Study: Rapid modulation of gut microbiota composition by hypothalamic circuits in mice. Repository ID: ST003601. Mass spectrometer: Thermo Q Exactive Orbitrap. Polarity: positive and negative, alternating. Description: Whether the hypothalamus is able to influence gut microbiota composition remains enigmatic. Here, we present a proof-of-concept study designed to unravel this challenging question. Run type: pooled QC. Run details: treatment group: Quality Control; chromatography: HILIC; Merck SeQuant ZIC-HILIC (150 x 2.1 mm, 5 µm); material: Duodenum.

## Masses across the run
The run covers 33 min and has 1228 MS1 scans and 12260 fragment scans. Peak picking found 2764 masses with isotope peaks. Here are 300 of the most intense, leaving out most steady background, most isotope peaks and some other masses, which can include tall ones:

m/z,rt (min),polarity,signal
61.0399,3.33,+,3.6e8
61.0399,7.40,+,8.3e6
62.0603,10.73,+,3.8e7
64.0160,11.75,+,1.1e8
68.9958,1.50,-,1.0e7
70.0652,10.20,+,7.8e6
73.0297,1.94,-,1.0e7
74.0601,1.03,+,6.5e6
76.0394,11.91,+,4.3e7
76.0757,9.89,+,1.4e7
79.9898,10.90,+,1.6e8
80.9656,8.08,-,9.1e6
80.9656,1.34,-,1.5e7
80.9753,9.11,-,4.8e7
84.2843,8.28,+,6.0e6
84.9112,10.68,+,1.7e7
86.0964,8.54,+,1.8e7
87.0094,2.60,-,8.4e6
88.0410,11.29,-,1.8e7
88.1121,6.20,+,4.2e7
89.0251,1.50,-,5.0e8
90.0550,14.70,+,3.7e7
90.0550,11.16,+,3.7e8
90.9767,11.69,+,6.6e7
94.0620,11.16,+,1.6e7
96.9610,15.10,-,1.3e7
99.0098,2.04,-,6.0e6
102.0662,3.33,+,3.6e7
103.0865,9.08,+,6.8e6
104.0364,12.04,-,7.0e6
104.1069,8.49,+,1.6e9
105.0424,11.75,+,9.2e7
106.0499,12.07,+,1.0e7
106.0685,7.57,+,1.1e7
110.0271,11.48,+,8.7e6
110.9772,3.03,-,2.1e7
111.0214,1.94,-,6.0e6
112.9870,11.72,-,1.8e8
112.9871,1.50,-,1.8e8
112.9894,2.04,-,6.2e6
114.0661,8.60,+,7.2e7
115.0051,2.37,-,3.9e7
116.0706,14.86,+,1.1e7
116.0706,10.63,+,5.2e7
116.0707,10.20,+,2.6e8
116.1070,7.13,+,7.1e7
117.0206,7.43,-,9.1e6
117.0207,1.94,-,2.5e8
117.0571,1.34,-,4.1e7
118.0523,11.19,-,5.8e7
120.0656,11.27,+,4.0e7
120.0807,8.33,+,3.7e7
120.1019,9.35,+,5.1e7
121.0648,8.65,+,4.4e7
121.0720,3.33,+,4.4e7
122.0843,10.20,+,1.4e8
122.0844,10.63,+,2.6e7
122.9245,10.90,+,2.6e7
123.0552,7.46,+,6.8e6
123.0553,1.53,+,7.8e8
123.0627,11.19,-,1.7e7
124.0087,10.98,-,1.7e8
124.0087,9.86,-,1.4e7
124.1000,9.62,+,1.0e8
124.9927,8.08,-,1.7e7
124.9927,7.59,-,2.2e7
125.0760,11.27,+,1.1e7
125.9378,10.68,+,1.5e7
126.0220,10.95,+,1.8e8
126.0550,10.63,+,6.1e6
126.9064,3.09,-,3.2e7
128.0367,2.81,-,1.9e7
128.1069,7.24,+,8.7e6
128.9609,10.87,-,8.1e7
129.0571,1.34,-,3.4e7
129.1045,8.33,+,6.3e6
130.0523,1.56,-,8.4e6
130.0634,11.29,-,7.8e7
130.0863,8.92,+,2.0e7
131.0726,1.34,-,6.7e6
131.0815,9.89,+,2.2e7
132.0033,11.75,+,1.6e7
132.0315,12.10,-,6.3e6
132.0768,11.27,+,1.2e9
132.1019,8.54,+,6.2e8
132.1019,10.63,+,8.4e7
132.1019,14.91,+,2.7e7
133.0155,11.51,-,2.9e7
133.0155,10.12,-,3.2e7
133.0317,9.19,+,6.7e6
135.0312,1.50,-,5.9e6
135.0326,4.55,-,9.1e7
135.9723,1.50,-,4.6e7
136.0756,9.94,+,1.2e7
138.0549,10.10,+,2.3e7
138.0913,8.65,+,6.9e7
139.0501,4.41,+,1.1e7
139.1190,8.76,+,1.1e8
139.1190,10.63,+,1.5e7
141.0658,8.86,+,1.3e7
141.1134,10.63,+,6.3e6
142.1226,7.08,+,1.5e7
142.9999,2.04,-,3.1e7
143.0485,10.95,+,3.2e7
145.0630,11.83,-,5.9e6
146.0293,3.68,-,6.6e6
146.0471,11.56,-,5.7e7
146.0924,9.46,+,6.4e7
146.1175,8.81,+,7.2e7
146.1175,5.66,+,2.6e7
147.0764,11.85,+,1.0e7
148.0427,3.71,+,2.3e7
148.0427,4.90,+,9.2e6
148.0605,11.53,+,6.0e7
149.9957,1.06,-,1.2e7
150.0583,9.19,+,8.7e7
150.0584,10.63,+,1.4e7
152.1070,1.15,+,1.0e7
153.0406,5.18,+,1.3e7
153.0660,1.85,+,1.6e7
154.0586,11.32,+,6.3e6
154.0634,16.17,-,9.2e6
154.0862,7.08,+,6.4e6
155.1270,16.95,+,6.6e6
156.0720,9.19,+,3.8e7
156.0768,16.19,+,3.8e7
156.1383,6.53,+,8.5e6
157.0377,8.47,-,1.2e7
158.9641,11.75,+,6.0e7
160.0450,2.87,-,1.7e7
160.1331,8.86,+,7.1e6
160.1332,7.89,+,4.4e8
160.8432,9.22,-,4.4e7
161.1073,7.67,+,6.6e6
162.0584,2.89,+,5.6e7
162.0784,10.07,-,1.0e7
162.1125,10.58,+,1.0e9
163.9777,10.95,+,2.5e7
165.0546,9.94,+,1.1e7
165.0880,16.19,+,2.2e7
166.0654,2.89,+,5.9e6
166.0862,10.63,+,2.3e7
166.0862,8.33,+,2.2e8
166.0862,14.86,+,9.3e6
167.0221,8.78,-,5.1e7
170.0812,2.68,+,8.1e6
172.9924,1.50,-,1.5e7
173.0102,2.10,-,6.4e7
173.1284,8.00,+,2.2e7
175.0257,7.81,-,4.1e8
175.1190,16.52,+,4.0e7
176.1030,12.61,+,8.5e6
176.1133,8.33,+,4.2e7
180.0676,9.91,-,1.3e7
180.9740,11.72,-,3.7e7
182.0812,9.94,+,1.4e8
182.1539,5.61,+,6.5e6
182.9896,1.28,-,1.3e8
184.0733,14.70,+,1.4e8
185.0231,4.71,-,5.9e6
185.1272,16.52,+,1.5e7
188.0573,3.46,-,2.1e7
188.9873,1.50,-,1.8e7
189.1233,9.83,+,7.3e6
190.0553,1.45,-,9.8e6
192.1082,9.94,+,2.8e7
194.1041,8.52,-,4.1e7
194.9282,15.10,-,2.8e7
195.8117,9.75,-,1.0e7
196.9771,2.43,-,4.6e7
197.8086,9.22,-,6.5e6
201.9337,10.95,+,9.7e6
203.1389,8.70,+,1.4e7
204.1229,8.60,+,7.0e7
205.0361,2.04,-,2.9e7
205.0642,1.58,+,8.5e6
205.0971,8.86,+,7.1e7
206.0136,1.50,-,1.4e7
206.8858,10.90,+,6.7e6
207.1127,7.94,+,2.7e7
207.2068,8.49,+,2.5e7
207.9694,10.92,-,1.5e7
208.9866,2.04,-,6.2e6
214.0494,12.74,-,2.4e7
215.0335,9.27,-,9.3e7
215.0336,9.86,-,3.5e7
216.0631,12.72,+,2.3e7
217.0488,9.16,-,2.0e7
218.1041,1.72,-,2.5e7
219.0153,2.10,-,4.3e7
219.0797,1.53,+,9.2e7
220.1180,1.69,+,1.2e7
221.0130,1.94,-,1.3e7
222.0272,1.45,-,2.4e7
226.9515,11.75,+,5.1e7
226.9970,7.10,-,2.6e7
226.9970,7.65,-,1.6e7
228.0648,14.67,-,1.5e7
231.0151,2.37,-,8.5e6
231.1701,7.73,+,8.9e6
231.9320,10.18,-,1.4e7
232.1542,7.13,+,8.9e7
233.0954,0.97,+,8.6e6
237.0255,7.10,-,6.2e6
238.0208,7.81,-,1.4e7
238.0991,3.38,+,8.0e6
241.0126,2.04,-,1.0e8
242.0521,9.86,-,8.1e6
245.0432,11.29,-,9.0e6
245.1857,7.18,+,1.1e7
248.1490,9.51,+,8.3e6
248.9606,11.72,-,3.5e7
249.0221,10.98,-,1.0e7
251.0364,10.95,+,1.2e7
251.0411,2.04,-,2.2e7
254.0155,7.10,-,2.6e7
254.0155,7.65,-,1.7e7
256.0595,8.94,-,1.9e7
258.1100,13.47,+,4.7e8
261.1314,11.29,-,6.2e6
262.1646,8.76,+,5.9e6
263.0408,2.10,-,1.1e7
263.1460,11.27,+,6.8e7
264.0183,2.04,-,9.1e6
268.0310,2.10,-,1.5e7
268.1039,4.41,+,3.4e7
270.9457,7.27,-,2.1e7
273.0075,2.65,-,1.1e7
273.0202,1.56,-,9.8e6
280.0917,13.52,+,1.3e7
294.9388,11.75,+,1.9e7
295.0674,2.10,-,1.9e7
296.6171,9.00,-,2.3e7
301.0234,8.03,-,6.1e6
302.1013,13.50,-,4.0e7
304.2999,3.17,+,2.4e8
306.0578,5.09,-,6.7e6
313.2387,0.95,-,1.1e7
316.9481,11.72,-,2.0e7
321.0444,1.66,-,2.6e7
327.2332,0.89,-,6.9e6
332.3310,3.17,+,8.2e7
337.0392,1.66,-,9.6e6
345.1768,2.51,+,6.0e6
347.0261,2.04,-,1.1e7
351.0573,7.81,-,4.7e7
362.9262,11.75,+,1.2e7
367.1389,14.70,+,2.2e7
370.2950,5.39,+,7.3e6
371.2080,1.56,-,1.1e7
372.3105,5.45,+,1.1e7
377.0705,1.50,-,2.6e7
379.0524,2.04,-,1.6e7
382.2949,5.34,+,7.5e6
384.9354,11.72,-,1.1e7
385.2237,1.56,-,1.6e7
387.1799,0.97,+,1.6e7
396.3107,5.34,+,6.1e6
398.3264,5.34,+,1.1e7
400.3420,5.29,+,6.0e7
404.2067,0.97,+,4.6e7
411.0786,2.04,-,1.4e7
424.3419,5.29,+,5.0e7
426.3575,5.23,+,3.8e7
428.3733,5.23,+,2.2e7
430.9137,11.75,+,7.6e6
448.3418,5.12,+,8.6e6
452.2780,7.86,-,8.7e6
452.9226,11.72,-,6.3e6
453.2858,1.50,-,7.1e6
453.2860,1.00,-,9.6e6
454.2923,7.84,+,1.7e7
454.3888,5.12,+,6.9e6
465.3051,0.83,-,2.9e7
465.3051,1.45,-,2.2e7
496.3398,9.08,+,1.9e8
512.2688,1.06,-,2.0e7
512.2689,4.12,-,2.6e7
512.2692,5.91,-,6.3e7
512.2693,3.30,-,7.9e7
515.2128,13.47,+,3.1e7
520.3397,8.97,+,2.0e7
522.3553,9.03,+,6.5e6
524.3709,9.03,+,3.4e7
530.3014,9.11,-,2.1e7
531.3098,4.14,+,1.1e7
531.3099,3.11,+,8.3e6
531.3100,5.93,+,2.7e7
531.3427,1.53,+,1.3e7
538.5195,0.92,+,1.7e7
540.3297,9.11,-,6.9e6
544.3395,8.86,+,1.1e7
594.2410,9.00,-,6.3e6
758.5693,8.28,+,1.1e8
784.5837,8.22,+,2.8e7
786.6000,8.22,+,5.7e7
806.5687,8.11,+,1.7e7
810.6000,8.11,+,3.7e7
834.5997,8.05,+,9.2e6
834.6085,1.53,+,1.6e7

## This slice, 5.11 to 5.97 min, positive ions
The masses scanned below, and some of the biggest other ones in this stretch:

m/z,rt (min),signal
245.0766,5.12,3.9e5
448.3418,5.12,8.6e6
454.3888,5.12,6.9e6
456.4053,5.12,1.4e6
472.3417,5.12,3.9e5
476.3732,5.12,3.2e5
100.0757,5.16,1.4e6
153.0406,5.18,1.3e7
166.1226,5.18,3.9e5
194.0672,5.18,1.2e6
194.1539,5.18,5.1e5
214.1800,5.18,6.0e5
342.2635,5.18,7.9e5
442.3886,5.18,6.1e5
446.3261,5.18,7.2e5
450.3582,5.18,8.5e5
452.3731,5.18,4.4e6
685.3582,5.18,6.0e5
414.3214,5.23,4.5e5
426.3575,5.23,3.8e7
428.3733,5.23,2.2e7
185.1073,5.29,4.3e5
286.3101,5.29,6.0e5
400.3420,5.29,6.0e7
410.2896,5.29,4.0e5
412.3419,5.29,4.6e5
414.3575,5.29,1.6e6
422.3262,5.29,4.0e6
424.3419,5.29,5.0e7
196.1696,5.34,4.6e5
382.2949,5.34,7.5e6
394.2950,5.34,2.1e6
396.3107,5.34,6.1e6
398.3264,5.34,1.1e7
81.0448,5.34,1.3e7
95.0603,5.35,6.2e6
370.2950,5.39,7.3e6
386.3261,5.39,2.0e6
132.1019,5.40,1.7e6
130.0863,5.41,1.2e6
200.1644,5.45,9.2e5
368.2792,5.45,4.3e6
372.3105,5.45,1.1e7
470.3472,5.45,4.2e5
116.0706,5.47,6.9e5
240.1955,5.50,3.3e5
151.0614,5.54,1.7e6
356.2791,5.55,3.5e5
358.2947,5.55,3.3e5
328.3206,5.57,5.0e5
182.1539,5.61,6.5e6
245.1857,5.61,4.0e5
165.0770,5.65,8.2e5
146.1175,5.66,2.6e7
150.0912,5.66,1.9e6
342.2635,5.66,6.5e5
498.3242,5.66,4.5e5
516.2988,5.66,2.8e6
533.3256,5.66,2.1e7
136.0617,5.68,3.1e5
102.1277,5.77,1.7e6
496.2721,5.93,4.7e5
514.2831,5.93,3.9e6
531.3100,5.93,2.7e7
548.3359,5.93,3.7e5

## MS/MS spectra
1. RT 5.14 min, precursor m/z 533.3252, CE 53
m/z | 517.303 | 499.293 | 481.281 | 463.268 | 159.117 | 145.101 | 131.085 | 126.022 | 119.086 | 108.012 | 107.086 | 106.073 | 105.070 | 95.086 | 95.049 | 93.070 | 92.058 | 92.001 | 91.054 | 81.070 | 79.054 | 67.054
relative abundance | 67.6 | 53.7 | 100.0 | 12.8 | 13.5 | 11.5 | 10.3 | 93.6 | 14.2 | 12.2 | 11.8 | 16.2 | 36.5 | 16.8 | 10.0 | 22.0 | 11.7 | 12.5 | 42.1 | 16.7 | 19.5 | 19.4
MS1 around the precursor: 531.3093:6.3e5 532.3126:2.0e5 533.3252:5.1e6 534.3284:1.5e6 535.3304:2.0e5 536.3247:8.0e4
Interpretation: Ion formula probably C26H49N2O7S+.

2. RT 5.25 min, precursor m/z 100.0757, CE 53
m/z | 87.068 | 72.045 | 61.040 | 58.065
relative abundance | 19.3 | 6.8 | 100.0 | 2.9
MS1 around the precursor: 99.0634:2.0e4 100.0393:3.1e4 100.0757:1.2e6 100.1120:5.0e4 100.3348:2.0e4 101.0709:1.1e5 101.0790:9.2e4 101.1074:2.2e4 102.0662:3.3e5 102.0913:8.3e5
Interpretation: Ion formula C5H10NO+; adduct and structure open. Some main peaks are unassigned, so the spectrum may be mixed.

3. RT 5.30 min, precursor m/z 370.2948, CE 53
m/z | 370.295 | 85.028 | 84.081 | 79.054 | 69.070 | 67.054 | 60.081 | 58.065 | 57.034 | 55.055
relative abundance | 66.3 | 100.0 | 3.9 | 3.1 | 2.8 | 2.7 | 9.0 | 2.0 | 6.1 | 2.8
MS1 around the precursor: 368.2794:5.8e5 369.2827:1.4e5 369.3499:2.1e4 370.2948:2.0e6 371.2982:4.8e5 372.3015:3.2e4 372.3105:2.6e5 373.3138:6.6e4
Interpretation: Fragments are those of a acylcarnitine. Mass fits CAR 14:1, C21H39NO4, as [M+H]+.

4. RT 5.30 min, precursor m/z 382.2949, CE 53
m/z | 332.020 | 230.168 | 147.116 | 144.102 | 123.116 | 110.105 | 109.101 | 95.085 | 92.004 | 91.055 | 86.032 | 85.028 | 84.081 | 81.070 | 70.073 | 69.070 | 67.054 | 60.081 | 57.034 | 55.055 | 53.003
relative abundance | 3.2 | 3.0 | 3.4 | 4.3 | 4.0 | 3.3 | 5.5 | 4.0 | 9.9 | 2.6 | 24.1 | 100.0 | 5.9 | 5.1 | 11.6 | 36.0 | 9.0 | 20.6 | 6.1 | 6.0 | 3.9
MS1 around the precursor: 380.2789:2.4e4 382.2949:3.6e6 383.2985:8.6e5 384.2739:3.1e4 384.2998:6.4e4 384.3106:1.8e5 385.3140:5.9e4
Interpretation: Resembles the [M+H]+ spectrum of CAR 18:2 (m/z 424.3421); the precursor differs by -C3H6. So [M+H]+ of C22H39NO4. The scaffold is a hypothesis.

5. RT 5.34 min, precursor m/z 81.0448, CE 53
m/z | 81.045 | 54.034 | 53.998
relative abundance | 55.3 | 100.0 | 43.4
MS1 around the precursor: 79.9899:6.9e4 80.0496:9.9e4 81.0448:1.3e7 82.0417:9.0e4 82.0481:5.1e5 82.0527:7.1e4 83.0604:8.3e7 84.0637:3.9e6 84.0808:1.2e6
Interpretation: Ion C4H5N2+, likely [M+H]+ of C4H4N2; structure open.
Possible structures for C4H4N2 [M+H]+ (probability): Pyrimidine, c1cncnc1 (0.37); Pyrazine, c1cnccn1 (0.18); Pyridazine, c1ccnnc1 (0.10); other (0.35)

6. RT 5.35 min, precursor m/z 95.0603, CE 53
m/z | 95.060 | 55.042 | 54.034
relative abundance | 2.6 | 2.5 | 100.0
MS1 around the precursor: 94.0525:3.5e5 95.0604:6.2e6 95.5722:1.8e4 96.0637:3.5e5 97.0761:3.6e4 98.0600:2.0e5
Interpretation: Ion formula C5H7N2+; adduct and structure open.

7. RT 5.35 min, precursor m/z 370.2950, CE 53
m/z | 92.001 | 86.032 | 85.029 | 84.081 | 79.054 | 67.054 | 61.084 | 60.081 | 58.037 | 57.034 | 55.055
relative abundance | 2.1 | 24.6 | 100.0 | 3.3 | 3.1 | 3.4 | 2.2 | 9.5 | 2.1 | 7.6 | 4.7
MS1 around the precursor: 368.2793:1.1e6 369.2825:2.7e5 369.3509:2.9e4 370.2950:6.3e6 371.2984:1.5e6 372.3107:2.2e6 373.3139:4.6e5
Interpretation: Assigned product ions: 85.029 C4H5O2+, 60.081 C3H10N+. Ion C21H40NO4+, likely [M]+ of C21H40NO4; structure open. Likely class: Fatty Acyls.

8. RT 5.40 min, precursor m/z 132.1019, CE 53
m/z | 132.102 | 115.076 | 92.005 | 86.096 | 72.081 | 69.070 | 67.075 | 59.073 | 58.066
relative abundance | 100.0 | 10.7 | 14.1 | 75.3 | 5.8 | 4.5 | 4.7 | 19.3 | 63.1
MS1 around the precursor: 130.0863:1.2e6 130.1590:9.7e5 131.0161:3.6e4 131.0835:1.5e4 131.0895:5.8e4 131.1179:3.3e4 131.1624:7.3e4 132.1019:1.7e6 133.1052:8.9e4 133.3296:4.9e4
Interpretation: Peaks explained: 115.076 C6H11O2+, 86.096 C5H12N+, 72.081 C4H10N+, 58.066 C3H8N+. Ion C6H14NO2+, likely [M+H]+ of C6H13NO2; structure open.
Possible structures for C6H13NO2 [M+H]+ (probability): Alanine betaine, CC(C(=O)[O-])[N+](C)(C)C (0.19); Leucine, CC(C)CC(N)C(=O)O (0.06); Isoleucine, CCC(C)C(N)C(=O)O (0.06); other (0.69)

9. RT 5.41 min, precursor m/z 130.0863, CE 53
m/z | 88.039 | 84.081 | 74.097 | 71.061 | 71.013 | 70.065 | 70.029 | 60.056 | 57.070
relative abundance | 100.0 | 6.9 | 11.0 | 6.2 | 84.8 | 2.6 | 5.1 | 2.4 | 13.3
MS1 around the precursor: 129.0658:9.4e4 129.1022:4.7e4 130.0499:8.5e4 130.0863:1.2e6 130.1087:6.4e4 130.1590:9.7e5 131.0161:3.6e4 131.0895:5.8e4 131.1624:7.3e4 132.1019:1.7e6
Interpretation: Fragment formulas: 88.039 C3H6NO2+, 74.097 C4H12N+, 71.013 C3H3O2+, 57.070 C4H9+. Ion C6H12NO2+, likely [M+H]+ of C6H11NO2; structure open.
Possible structures for C6H11NO2 [M+H]+ (probability): CC(C)NC(=O)C=CO (in silico) (0.09); 3-propoxyprop-2-enamide, CCCOC=CC(N)=O (0.03); 3-hydroxy-N-propylprop-2-enamide, CCCNC(=O)C=CO (0.03); other (0.85)

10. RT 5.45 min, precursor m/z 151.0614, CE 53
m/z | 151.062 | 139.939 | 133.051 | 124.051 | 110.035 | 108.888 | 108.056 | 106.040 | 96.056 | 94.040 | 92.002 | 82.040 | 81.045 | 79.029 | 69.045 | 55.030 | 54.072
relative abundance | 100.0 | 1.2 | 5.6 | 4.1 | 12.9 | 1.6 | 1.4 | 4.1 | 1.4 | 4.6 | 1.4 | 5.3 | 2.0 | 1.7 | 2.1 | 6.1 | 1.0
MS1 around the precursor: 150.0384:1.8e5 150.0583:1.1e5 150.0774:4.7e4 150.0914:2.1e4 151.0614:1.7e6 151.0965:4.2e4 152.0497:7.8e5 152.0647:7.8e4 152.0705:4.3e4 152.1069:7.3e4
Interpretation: Assigned product ions: 133.051 C6H5N4+, 110.035 C4H4N3O+, 55.030 C2H3N2+. Level 3: related to the [M+H]+ ion of Hypoxanthine, O=c1[nH]cnc2[nH]cnc12, with +CH2 (+14.0157 Da). So [M+H]+ of C6H6N4O. The scaffold is a hypothesis.

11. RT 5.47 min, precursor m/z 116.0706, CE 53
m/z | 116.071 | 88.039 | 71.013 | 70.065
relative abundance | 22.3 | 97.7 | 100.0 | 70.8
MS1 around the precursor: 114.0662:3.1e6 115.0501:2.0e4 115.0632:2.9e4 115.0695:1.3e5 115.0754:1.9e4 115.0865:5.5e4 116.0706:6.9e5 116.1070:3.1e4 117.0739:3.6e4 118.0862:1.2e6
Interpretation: Ion C5H10NO2+, likely [M+H]+ of C5H9NO2; structure open.

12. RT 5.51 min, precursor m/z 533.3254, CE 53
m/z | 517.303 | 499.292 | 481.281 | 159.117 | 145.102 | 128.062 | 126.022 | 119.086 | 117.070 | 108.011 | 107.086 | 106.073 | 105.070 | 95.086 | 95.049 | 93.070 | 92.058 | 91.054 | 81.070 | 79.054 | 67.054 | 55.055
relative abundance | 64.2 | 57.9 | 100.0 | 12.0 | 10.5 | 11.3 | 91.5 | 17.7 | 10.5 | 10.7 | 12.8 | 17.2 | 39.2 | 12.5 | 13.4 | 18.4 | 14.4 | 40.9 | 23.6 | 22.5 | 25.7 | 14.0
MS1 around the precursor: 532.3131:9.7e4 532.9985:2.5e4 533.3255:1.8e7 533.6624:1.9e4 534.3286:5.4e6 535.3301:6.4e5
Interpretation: Ion formula probably C26H49N2O7S+.

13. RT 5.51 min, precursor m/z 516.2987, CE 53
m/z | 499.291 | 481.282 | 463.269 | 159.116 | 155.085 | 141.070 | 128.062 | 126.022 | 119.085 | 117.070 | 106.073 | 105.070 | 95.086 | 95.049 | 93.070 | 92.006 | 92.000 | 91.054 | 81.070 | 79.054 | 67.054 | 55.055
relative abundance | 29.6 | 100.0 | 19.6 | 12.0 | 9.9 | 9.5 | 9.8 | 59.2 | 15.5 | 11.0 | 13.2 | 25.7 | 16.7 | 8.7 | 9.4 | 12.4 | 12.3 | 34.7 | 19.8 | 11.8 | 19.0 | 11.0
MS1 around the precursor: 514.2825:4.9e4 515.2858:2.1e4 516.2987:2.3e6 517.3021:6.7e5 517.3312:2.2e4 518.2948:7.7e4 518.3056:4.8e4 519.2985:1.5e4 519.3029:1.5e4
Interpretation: Ion formula C26H46NO7S+; adduct and structure open. Likely class: Steroids and steroid derivatives.

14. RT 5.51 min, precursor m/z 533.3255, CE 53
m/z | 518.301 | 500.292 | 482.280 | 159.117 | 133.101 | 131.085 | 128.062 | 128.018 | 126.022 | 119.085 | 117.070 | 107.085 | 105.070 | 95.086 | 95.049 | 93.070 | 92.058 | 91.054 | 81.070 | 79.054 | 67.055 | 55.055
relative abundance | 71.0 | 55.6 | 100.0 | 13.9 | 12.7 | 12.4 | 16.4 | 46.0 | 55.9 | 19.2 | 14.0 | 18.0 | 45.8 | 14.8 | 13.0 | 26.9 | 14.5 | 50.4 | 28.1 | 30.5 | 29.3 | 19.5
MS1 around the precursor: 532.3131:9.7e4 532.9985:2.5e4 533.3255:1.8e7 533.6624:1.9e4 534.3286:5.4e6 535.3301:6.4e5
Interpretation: Assigned ions: 126.022 C2H8NO3S+, 105.070 C8H9+, 91.054 C7H7+, 81.070 C6H9+, 79.054 C6H7+, 67.055 C5H7+. Tentatively Taurocholic acid, CC(CCC(=O)NCCS(=O)(=O)O)C1CCC2C3C(O)CC4CC(O)CCC4(C)C3CC(O)C12C or a related isomer (C26H45NO7S, [M+NH4]+).

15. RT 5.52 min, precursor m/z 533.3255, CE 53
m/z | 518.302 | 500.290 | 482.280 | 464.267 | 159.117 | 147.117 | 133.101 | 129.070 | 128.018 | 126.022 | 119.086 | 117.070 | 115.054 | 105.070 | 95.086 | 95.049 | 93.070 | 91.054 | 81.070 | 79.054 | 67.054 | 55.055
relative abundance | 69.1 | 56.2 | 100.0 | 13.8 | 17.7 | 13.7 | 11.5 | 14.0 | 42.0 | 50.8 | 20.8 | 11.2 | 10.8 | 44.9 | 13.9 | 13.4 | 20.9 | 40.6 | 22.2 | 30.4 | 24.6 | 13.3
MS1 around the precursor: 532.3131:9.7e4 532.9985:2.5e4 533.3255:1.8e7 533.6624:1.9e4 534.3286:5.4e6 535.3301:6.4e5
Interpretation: Fragments: 126.022 C2H8NO3S+, 105.070 C8H9+, 91.054 C7H7+, 81.070 C6H9+, 79.054 C6H7+, 67.054 C5H7+. Ion formula probably C26H49N2O7S+.

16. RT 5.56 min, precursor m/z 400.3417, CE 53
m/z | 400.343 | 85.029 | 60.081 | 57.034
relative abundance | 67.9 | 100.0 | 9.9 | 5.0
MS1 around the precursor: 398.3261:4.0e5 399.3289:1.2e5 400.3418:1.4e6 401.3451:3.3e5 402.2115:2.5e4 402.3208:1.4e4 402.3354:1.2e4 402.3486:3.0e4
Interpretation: Fragments: 85.029 C4H5O2+, 60.081 C3H10N+, 57.034 C3H5O+. Ion formula C23H46NO4+; adduct and structure open. Likely class: Fatty Acyls.

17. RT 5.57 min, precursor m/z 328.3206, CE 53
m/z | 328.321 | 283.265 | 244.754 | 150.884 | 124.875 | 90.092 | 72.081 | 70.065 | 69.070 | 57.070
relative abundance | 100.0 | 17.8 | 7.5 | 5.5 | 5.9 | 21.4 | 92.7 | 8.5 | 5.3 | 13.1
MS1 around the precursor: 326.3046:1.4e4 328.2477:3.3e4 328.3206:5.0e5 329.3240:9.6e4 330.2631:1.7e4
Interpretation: Peaks explained: 90.092 C4H12NO+, 72.081 C4H10N+, 70.065 C4H8N+, 57.070 C4H9+. Ion C20H42NO2+, likely [M+H]+ of C20H41NO2; structure open.
Possible structures for C20H41NO2 [M+H]+ (probability): 2-(dimethylamino)ethyl hexadecanoate, CCCCCCCCCCCCCCCC(=O)OCCN(C)C (0.16); 1-(dimethylamino)ethyl hexadecanoate, CCCCCCCCCCCCCCCC(=O)OC(C)N(C)C (0.09); other (0.75)

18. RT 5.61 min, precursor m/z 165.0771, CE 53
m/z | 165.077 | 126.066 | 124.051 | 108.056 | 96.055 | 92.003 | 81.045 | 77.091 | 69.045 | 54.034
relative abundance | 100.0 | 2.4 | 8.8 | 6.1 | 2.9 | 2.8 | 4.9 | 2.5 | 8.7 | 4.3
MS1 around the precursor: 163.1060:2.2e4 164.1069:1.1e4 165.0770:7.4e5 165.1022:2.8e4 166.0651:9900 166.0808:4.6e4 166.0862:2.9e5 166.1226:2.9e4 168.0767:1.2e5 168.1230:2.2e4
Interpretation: Ion formula C7H9N4O+; adduct and structure open. Likely class: Imidazopyrimidines.

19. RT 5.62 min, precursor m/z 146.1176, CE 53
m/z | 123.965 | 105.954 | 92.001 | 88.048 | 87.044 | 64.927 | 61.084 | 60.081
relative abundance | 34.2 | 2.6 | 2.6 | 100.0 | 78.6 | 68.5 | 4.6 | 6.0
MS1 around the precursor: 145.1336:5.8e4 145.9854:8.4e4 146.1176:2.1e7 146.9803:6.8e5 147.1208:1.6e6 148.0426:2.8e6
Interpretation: Ion formula C7H16NO2+; adduct and structure open. Some main peaks are unassigned, so the spectrum may be mixed.

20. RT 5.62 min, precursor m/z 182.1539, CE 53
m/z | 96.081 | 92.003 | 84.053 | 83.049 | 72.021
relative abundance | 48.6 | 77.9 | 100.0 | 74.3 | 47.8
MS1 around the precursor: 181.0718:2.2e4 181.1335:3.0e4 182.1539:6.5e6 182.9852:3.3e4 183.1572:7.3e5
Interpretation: Assigned product ions: 96.081 C6H10N+, 83.049 C5H7O+. Ion formula probably C11H20NO+. Some main peaks are unassigned, so the spectrum may be mixed.

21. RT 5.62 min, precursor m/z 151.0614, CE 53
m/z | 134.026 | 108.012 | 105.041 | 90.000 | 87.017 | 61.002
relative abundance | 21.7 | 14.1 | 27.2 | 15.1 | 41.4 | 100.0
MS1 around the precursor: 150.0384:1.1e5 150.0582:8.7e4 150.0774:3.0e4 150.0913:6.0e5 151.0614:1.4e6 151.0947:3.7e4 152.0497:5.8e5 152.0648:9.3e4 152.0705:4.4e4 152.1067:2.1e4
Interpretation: Ion formula C6H7N4O+; adduct and structure open. This scan alone may not settle the call. Some main peaks are unassigned, so the spectrum may be mixed.

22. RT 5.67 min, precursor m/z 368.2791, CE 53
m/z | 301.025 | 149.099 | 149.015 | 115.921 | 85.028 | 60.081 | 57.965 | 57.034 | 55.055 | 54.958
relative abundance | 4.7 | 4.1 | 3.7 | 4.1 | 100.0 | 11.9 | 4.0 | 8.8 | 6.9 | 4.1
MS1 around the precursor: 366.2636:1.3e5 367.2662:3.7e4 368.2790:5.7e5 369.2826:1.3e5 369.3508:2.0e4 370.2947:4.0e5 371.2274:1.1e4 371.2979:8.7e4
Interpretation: Ion formula C21H38NO4+; adduct and structure open. Likely class: Fatty Acyls.

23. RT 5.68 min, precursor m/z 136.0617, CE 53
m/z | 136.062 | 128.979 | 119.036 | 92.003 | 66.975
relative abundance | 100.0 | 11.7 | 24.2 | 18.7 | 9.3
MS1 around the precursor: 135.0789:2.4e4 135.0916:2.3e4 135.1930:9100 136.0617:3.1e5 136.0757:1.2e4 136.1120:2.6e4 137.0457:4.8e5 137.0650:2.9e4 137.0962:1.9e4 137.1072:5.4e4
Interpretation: Ion formula C5H6N5+; adduct and structure open.

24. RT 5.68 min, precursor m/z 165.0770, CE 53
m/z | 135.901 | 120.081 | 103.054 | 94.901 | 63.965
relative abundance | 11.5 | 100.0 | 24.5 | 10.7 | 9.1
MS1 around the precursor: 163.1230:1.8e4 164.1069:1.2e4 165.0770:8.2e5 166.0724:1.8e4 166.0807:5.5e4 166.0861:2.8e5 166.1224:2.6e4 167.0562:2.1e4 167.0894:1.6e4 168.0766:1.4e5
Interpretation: Ion formula C7H9N4O+; adduct and structure open. This scan alone may not settle the call. Some main peaks are unassigned, so the spectrum may be mixed.

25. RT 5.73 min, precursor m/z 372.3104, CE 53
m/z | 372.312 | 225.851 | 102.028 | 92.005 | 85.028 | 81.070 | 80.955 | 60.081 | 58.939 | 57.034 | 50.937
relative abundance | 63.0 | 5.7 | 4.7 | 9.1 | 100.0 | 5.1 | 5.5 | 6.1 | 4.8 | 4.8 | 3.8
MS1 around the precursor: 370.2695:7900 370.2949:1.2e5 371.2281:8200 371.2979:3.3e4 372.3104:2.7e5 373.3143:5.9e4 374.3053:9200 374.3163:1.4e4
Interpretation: Fragments: 85.028 C4H5O2+, 60.081 C3H10N+. Ion formula probably C21H42NO4+. Likely class: Fatty Acyls.

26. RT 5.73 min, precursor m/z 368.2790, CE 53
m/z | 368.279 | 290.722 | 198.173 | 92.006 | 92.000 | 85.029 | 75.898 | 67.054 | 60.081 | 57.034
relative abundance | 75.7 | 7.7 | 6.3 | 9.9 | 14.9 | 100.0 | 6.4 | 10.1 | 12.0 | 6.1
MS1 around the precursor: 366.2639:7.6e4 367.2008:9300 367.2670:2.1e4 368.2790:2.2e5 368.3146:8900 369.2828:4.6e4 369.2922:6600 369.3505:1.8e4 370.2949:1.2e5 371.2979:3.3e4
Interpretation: Ion formula C21H38NO4+; adduct and structure open. Likely class: Fatty Acyls.

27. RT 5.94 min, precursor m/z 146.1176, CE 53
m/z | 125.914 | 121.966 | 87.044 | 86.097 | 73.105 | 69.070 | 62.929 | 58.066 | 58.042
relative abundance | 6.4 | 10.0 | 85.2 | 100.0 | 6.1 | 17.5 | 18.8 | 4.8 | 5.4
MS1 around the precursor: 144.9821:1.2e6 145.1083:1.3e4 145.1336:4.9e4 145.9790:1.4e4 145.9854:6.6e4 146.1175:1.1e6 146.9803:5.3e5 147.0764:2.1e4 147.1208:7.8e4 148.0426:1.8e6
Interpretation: Peaks explained: 87.044 C4H7O2+, 86.097 C5H12N+, 69.070 C5H9+, 58.066 C3H8N+. Ion formula C7H16NO2+; adduct and structure open. Likely class: Carboxylic acids and derivatives.

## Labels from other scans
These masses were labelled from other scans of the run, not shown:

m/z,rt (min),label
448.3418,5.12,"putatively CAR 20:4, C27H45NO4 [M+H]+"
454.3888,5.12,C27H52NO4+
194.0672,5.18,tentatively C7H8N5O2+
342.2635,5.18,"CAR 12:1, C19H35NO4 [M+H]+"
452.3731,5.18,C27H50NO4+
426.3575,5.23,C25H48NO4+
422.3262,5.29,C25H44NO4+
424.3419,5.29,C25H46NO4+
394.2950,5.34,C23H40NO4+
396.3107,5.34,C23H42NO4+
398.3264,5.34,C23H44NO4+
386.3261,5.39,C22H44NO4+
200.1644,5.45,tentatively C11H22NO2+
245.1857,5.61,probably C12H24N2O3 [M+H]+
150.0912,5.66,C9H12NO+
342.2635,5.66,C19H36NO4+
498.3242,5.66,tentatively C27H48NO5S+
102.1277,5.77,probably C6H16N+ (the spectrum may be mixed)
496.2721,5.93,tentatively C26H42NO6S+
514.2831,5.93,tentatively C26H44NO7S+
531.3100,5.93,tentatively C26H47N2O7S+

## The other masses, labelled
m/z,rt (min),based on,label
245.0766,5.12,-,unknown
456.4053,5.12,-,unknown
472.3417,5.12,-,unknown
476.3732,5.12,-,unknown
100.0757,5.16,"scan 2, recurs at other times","probably C5H10NO+ (the spectrum may be mixed) (perhaps background, or a peak's tail)"
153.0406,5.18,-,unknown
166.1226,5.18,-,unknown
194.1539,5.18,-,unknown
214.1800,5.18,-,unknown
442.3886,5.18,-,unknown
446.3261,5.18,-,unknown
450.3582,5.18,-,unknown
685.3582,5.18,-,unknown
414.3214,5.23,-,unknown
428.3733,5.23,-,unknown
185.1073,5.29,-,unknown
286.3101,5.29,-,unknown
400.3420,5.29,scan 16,C23H46NO4+
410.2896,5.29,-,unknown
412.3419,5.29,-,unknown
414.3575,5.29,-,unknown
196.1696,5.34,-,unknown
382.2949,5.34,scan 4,probably C22H39NO4 [M+H]+
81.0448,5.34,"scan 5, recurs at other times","probably C4H4N2 [M+H]+ (perhaps background, or a peak's tail)"
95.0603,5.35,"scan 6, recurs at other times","C5H7N2+ (perhaps background, or a peak's tail)"
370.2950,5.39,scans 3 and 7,"CAR 14:1, C21H39NO4 [M+H]+"
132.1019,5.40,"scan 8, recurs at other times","probably C6H13NO2 [M+H]+ (perhaps background, or a peak's tail)"
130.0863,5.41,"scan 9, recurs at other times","probably C6H11NO2 [M+H]+ (perhaps background, or a peak's tail)"
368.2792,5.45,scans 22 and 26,C21H38NO4+
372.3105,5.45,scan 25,tentatively C21H42NO4+
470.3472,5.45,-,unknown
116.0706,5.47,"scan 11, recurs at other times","probably C5H9NO2 [M+H]+ (perhaps background, or a peak's tail)"
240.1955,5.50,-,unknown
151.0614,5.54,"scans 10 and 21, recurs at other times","probably C6H6N4O [M+H]+ (perhaps background, or a peak's tail)"
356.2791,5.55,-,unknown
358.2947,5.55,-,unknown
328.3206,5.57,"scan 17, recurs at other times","probably C20H41NO2 [M+H]+ (perhaps background, or a peak's tail)"
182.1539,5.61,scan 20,tentatively C11H20NO+ (the spectrum may be mixed)
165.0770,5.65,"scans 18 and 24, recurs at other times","C7H9N4O+ (perhaps background, or a peak's tail)"
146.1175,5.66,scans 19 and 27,probably C7H16NO2+ (the spectrum may be mixed)
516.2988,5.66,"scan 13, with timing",probably [M+H]+ of the molecule that gives 533.3256 (tentatively Taurocholic acid or an isomer)
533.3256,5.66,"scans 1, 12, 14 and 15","tentatively Taurocholic acid or an isomer, C26H45NO7S [M+NH4]+"
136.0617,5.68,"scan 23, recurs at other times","probably C5H6N5+ (perhaps background, or a peak's tail)"
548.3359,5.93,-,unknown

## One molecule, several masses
- At 5.66 min, 2 masses probably come from one molecule, tentatively Taurocholic acid or an isomer (C26H45NO7S): 533.3256 [M+NH4]+ and 516.2988 [M+H]+.